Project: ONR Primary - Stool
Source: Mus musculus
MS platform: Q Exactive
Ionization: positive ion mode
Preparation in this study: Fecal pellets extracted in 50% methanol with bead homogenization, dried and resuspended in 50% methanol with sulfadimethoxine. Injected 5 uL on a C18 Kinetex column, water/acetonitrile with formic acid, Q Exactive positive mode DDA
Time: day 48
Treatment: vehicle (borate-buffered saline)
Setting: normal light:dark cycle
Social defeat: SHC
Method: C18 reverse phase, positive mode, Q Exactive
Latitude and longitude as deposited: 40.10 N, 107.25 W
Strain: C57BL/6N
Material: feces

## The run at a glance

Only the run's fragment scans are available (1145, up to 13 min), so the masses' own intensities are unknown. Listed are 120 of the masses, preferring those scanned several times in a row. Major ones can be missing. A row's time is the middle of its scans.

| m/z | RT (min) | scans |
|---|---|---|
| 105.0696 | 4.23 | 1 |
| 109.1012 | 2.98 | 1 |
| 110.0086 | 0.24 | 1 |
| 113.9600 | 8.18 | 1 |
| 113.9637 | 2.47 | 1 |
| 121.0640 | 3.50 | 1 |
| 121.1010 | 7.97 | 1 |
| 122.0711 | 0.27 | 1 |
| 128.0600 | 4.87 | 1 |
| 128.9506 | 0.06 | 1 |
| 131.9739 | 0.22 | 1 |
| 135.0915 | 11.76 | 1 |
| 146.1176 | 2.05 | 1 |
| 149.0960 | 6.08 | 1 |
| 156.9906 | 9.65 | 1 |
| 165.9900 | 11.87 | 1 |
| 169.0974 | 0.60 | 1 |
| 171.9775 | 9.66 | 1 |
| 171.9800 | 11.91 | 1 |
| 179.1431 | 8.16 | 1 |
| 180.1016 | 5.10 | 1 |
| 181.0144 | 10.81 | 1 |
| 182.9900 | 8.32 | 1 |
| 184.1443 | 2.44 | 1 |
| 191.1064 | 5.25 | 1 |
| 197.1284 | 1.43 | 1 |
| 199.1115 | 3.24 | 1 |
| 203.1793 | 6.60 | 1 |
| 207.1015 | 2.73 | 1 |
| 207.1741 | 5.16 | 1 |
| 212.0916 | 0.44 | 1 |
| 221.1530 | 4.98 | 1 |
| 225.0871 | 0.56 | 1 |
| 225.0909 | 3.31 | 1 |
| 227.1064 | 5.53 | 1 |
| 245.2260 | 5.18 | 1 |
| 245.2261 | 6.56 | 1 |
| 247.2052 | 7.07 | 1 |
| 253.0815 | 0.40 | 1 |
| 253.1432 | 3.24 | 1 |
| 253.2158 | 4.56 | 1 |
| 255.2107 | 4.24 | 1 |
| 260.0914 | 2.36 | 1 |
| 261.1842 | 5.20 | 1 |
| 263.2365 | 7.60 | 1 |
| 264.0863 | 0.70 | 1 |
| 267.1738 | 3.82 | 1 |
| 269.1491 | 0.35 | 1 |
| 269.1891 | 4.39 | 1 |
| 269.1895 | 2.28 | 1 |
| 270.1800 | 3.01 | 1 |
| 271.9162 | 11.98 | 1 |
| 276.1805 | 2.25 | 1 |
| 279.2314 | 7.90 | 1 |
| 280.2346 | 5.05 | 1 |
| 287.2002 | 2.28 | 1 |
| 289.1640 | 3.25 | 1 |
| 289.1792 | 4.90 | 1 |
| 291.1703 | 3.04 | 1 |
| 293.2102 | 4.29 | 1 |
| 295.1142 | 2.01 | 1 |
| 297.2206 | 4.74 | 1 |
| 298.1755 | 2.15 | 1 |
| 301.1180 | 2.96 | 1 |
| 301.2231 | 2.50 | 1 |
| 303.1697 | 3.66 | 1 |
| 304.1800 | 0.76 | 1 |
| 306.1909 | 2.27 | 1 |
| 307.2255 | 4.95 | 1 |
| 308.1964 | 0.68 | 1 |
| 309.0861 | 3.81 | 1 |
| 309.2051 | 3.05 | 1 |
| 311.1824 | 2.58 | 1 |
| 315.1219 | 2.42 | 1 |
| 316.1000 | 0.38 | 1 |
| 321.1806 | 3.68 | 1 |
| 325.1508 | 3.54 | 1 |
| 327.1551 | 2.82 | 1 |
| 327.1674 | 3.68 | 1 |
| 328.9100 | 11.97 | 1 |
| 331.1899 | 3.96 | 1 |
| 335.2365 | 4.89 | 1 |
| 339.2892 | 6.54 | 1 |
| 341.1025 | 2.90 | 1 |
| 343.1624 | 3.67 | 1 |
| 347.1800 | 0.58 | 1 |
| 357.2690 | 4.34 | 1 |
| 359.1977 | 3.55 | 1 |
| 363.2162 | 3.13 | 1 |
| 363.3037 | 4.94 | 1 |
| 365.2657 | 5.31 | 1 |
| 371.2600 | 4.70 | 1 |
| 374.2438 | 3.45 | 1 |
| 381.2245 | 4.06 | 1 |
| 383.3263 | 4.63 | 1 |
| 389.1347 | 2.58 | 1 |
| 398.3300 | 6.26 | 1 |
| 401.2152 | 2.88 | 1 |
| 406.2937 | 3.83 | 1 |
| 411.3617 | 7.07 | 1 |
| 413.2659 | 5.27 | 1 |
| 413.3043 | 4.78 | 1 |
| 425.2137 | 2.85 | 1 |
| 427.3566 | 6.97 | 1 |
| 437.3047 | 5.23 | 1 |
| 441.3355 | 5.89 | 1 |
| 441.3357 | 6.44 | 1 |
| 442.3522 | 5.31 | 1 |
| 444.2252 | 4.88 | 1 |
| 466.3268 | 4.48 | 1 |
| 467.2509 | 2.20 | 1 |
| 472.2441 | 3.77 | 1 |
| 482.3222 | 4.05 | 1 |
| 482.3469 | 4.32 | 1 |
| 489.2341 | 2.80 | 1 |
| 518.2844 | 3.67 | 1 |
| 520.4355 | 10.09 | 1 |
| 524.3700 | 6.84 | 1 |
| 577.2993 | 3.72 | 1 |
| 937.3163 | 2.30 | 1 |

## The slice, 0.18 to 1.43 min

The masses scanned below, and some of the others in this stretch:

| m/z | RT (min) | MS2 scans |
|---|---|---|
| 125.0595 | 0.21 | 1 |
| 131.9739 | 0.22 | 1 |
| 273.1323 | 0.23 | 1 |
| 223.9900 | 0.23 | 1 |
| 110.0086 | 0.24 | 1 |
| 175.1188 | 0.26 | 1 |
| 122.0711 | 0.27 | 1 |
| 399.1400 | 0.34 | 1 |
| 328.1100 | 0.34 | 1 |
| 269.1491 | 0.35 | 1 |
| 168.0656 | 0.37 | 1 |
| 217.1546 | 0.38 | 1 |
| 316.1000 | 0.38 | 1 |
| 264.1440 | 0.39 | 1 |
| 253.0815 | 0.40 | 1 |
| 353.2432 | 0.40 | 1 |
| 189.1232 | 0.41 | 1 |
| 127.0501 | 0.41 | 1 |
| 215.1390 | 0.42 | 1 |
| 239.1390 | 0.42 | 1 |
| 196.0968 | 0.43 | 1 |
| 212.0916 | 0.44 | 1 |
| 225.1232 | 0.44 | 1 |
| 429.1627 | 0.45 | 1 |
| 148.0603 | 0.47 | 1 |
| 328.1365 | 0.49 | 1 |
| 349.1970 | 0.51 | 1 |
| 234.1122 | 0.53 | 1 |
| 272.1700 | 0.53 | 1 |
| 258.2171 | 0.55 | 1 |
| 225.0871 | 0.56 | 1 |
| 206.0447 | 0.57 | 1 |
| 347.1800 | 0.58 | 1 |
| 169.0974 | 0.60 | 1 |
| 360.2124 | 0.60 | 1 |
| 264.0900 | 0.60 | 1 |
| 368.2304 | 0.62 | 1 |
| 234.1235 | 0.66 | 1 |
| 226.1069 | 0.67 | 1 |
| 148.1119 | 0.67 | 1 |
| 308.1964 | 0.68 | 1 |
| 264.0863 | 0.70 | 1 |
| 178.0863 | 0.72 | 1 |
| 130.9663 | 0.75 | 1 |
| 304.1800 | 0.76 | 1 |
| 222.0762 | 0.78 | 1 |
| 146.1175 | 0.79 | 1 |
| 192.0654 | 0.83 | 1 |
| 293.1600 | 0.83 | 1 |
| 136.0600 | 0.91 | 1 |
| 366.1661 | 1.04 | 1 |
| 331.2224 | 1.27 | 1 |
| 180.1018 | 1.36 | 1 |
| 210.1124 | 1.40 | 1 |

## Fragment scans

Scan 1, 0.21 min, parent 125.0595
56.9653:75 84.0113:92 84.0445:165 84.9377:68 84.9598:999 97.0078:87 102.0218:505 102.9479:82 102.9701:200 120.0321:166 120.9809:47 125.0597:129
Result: Likely formula C7H8O2 ([M+H]+, ion C7H9O2+). Some main peaks are unassigned, so the spectrum may be mixed.

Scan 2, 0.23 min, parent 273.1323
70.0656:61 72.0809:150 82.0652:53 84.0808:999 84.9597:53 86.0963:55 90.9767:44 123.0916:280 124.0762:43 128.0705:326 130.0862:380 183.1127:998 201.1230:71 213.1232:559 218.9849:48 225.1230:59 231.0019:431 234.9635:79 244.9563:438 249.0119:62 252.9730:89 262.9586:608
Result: By mass alone: 130.0862 C6H12NO2+, 128.0705 C6H10NO2+, 123.0916 C7H11N2+, 86.0963 C5H12N+, 84.0808 C5H10N+, 82.0652 C5H8N+, 72.0809 C4H10N+, 70.0656 C4H8N+.

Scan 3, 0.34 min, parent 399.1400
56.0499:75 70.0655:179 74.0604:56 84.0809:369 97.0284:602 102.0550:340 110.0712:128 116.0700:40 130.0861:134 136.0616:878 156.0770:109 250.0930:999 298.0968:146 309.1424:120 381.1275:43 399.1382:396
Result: By mass alone: 156.0770 C6H10N3O2+, 136.0616 C5H6N5+, 130.0861 C6H12NO2+, 110.0712 C5H8N3+, 102.0550 C4H8NO2+, 97.0284 C5H5O2+, 84.0809 C5H10N+, 74.0604 C3H8NO+, 70.0655 C4H8N+, 56.0499 C3H6N+. Tentative formulas, best first: C18H19N6O5+ 0.23.

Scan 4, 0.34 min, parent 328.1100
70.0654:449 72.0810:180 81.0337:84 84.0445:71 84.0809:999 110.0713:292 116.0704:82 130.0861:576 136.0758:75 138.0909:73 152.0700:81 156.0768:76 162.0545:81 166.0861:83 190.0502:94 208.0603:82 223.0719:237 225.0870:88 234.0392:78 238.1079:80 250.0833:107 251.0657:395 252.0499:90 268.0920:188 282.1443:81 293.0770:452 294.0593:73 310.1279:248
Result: By mass alone: 156.0768 C6H10N3O2+, 136.0758 C8H10NO+, 130.0861 C6H12NO2+, 116.0704 C5H10NO2+, 110.0713 C5H8N3+, 84.0809 C5H10N+, 84.0445 C4H6NO+, 81.0337 C5H5O+, 72.0810 C4H10N+, 70.0654 C4H8N+.

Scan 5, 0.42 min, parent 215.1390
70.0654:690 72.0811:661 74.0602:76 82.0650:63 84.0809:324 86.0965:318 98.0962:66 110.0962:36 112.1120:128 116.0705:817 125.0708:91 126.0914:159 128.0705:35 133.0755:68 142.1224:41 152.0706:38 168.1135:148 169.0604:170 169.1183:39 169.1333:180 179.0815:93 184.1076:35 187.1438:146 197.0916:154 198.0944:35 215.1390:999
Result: Likely formula C10H18N2O3 ([M+H]+, ion C10H19N2O3+). Likely class: Carboxylic acids and derivatives. A better scan would help confirm this.
Chance of each structure for C10H18N2O3 [M+H]+:
H-Pro-Val-OH, CC(C)C(NC(=O)C1CCCN1)C(=O)O: 0.22
none of these: 0.78
Peaks:
70.0654: C4H8N+
72.0811: C4H10N+
74.0602: C3H8NO+
82.0650: C5H8N+
84.0809: C5H10N+
86.0965: C5H12N+
98.0962: C6H12N+
110.0962: C7H12N+
112.1120: C7H14N+
116.0705: C5H10NO2+ loss of C5H9NO
125.0708: C6H9N2O+ loss of C4H10O2
126.0914: C7H12NO+ loss of C3H7NO2
128.0705: C6H10NO2+ loss of C4H9NO
133.0755: C8H9N2+
142.1224: C8H16NO+ loss of C2H3NO2
152.0706: C8H10NO2+
169.1333: C9H17N2O+ loss of CH2O2
187.1438: C9H19N2O2+ loss of CO
215.1390: precursor

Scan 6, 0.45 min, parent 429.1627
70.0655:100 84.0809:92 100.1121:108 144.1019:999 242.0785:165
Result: By mass alone: 144.1019 C7H14NO2+, 100.1121 C6H14N+, 84.0809 C5H10N+, 70.0655 C4H8N+. Tentative formulas, best first: C20H26N2NaO7+ 0.22.

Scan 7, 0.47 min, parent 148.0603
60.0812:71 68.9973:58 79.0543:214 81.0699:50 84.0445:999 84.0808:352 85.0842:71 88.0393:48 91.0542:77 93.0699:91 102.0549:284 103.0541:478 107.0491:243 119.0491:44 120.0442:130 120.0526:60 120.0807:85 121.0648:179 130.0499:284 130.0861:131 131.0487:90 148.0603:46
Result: Likely glutamic acid, NC(CCC(=O)O)C(=O)O (C5H9NO4, [M+H]+).

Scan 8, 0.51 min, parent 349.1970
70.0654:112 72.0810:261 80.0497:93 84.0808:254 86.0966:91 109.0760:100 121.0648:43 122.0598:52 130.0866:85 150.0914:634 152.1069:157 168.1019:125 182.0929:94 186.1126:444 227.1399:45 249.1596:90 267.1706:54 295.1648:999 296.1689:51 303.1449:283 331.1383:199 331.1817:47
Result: Likely formula C15H28N2O7 ([M+H]+, ion C15H29N2O7+). Likely class: Carboxylic acids and derivatives.
Peaks:
70.0654: C4H8N+
72.0810: C4H10N+
80.0497: C5H6N+
84.0808: C5H10N+
86.0966: C5H12N+
109.0760: C6H9N2+
121.0648: C8H9O+
122.0598: C7H8NO+
130.0866: C6H12NO2+
150.0914: C9H12NO+
152.1069: C9H14NO+
168.1019: C9H14NO2+
186.1126: C9H16NO3+
227.1399: C11H19N2O3+
249.1596: C14H21N2O2+
267.1706: C14H23N2O3+
295.1648: C15H23N2O4+ loss of 3 H2O
303.1449: C14H23O7+ loss of CH6N2

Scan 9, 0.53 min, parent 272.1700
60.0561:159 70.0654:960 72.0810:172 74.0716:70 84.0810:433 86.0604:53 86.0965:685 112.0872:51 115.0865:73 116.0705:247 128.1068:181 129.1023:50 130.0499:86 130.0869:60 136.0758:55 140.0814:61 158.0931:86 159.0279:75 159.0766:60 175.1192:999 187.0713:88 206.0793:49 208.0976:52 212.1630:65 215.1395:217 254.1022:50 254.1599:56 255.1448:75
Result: By mass alone: 159.0766 C6H11N2O3+, 140.0814 C6H10N3O+, 130.0869 C6H12NO2+, 115.0865 C5H11N2O+, 112.0872 C5H10N3+, 86.0604 C4H8NO+, 84.0810 C5H10N+, 74.0716 C2H8N3+, 72.0810 C4H10N+, 70.0654 C4H8N+. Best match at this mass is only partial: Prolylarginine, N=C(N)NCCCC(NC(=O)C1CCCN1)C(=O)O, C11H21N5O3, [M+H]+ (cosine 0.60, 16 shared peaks).

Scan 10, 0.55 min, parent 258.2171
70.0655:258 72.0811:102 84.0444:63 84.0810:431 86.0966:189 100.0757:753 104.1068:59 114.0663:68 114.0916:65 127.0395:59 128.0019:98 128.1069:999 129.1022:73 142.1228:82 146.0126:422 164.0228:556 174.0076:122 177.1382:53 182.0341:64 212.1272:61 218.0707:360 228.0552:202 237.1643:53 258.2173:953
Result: Tentative composition C13H28N3O2+. This ion alone may not settle the call.
Peaks:
70.0655: C4H8N+
72.0811: C4H10N+
84.0444: C4H6NO+
84.0810: C5H10N+
86.0966: C5H12N+
100.0757: C5H10NO+
104.1068: C5H14NO+
114.0663: C4H8N3O+
114.0916: C6H12NO+
128.1069: C7H14NO+
129.1022: C6H13N2O+
142.1228: C8H16NO+
177.1382: C11H17N2+
258.2173: precursor

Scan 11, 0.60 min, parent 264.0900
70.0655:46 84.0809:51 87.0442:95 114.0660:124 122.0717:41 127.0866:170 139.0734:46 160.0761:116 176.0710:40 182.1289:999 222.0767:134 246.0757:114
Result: By mass alone: 87.0442 C4H7O2+, 84.0809 C5H10N+.

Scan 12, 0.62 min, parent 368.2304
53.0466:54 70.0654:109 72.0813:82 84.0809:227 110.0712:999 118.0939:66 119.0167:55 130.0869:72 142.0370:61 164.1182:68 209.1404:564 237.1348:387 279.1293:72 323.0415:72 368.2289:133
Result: Likely formula C17H29N5O4 ([M+H]+, ion C17H30N5O4+).
Chance of each structure for C17H29N5O4 [M+H]+:
CCC(C)C(NC(=O)C(NC(=O)C(N)Cc1cnc[nH]1)C(C)C)C(=O)O: 0.17
CC(C)CC(NC(=O)C(NC(=O)C(N)Cc1cnc[nH]1)C(C)C)C(=O)O: 0.06
none of these: 0.77
Peaks:
70.0654: C4H8N+
72.0813: C4H10N+
84.0809: C5H10N+
110.0712: C5H8N3+
130.0869: C6H12NO2+
164.1182: C9H14N3+
209.1404: C10H17N4O+
237.1348: C11H17N4O2+
368.2289: precursor

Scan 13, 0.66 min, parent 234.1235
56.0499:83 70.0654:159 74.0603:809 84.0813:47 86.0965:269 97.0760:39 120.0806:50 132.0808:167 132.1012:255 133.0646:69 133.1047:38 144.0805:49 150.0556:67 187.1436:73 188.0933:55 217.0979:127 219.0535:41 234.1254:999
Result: Neutral losses: NH3 to 217.0979. By mass alone: 144.0805 C10H10N+, 132.0808 C9H10N+, 120.0806 C8H10N+, 86.0965 C5H12N+, 84.0813 C5H10N+, 74.0603 C3H8NO+, 70.0654 C4H8N+, 56.0499 C3H6N+.

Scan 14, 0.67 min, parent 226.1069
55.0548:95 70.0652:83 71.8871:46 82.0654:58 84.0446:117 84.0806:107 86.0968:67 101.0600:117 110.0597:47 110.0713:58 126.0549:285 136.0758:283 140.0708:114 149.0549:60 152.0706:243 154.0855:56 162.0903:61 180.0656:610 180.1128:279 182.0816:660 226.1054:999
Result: Neutral losses: C2H6O to 180.0656. Tentative formulas, best first: C11H16NO4+ 0.67. Top candidate: [M+H]+ of C11H15NO4. Assuming C11H16NO4+: assigned ions: 182.0816 C9H12NO3+, 180.0656 C9H10NO3+, 154.0855 C8H12NO2+, 152.0706 C8H10NO2+, 140.0708 C7H10NO2+, 136.0758 C8H10NO+, 126.0549 C6H8NO2+, 110.0597 C6H8NO+, 101.0600 C5H9O2+, 86.0968 C5H12N+, 84.0806 C5H10N+, 84.0446 C4H6NO+, 82.0654 C5H8N+, 70.0652 C4H8N+, 55.0548 C4H7+.

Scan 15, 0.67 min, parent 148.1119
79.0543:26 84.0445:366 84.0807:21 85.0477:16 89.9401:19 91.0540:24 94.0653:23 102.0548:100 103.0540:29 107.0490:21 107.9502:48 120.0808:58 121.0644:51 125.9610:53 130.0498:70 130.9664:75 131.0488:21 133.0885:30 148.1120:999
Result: Tentative composition C10H14N+.

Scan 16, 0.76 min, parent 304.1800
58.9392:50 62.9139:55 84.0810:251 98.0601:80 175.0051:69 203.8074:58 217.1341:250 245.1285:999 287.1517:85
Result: By mass alone: 98.0601 C5H8NO+, 84.0810 C5H10N+.

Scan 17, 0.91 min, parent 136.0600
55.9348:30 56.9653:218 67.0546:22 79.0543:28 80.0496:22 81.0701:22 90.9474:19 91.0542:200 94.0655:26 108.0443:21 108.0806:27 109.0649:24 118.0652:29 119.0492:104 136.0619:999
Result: By mass alone: 67.0546 C5H7+.

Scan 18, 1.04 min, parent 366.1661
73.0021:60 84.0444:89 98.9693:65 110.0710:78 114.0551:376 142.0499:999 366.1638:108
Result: By mass alone: 142.0499 C6H8NO3+, 114.0551 C5H8NO2+, 110.0710 C5H8N3+, 84.0444 C4H6NO+. Tentative formulas, best first: C17H24N3O6+ 0.19.

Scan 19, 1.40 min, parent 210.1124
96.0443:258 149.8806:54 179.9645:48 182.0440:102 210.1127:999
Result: Likely formula C11H15NO3 ([M+H]+, ion C11H16NO3+).
Peaks:
96.0443: C5H6NO+
210.1127: precursor

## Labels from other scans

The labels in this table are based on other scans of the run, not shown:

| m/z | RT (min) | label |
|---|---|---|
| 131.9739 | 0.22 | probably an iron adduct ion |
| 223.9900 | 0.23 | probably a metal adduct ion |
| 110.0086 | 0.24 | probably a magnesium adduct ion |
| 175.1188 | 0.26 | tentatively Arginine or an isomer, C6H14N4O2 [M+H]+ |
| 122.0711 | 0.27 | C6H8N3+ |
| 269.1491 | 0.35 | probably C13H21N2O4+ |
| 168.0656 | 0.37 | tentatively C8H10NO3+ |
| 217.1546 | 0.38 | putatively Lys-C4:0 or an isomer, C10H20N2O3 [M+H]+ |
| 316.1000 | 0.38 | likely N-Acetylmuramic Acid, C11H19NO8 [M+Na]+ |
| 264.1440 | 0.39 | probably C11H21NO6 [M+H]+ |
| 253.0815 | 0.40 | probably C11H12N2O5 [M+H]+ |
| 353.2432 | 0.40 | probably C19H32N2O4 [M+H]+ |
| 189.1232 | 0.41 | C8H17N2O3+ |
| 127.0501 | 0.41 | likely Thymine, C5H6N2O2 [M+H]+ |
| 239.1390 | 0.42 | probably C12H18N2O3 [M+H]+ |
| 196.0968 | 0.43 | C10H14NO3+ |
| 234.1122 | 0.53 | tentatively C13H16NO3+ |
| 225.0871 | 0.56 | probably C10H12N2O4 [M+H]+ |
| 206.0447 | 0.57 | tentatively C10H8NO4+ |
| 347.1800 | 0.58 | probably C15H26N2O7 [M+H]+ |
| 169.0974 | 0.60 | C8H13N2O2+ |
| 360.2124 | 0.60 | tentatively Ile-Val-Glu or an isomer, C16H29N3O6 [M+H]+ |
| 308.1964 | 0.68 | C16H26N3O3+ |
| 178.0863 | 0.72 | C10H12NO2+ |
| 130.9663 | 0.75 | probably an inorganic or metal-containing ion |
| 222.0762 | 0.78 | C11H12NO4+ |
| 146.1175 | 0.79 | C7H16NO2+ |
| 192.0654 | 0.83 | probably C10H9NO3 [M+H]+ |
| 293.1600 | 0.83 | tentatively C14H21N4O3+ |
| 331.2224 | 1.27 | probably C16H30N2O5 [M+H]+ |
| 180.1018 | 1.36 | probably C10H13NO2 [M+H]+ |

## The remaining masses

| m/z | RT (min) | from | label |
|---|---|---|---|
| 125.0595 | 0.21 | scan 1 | probably C7H8O2 [M+H]+ (the spectrum may be mixed) |
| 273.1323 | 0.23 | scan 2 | no label |
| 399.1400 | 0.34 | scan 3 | no label |
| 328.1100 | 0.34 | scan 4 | no label |
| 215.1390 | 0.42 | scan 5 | probably C10H18N2O3 [M+H]+ |
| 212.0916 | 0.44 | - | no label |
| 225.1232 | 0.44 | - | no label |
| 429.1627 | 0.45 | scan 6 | no label |
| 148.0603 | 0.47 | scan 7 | likely glutamic acid, C5H9NO4 [M+H]+ |
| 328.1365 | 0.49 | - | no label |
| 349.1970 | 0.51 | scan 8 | probably C15H28N2O7 [M+H]+ |
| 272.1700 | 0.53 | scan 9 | no label |
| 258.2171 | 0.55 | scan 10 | tentatively C13H28N3O2+ |
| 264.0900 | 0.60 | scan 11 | no label |
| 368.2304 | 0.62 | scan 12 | probably C17H29N5O4 [M+H]+ |
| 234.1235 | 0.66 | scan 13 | no label |
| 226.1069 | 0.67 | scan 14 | no label |
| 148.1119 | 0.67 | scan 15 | tentatively C10H14N+ |
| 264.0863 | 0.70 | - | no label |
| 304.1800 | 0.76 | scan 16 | no label |
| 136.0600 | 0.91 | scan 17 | no label |
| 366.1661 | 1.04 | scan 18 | no label |
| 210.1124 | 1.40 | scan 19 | probably C11H15NO3 [M+H]+ |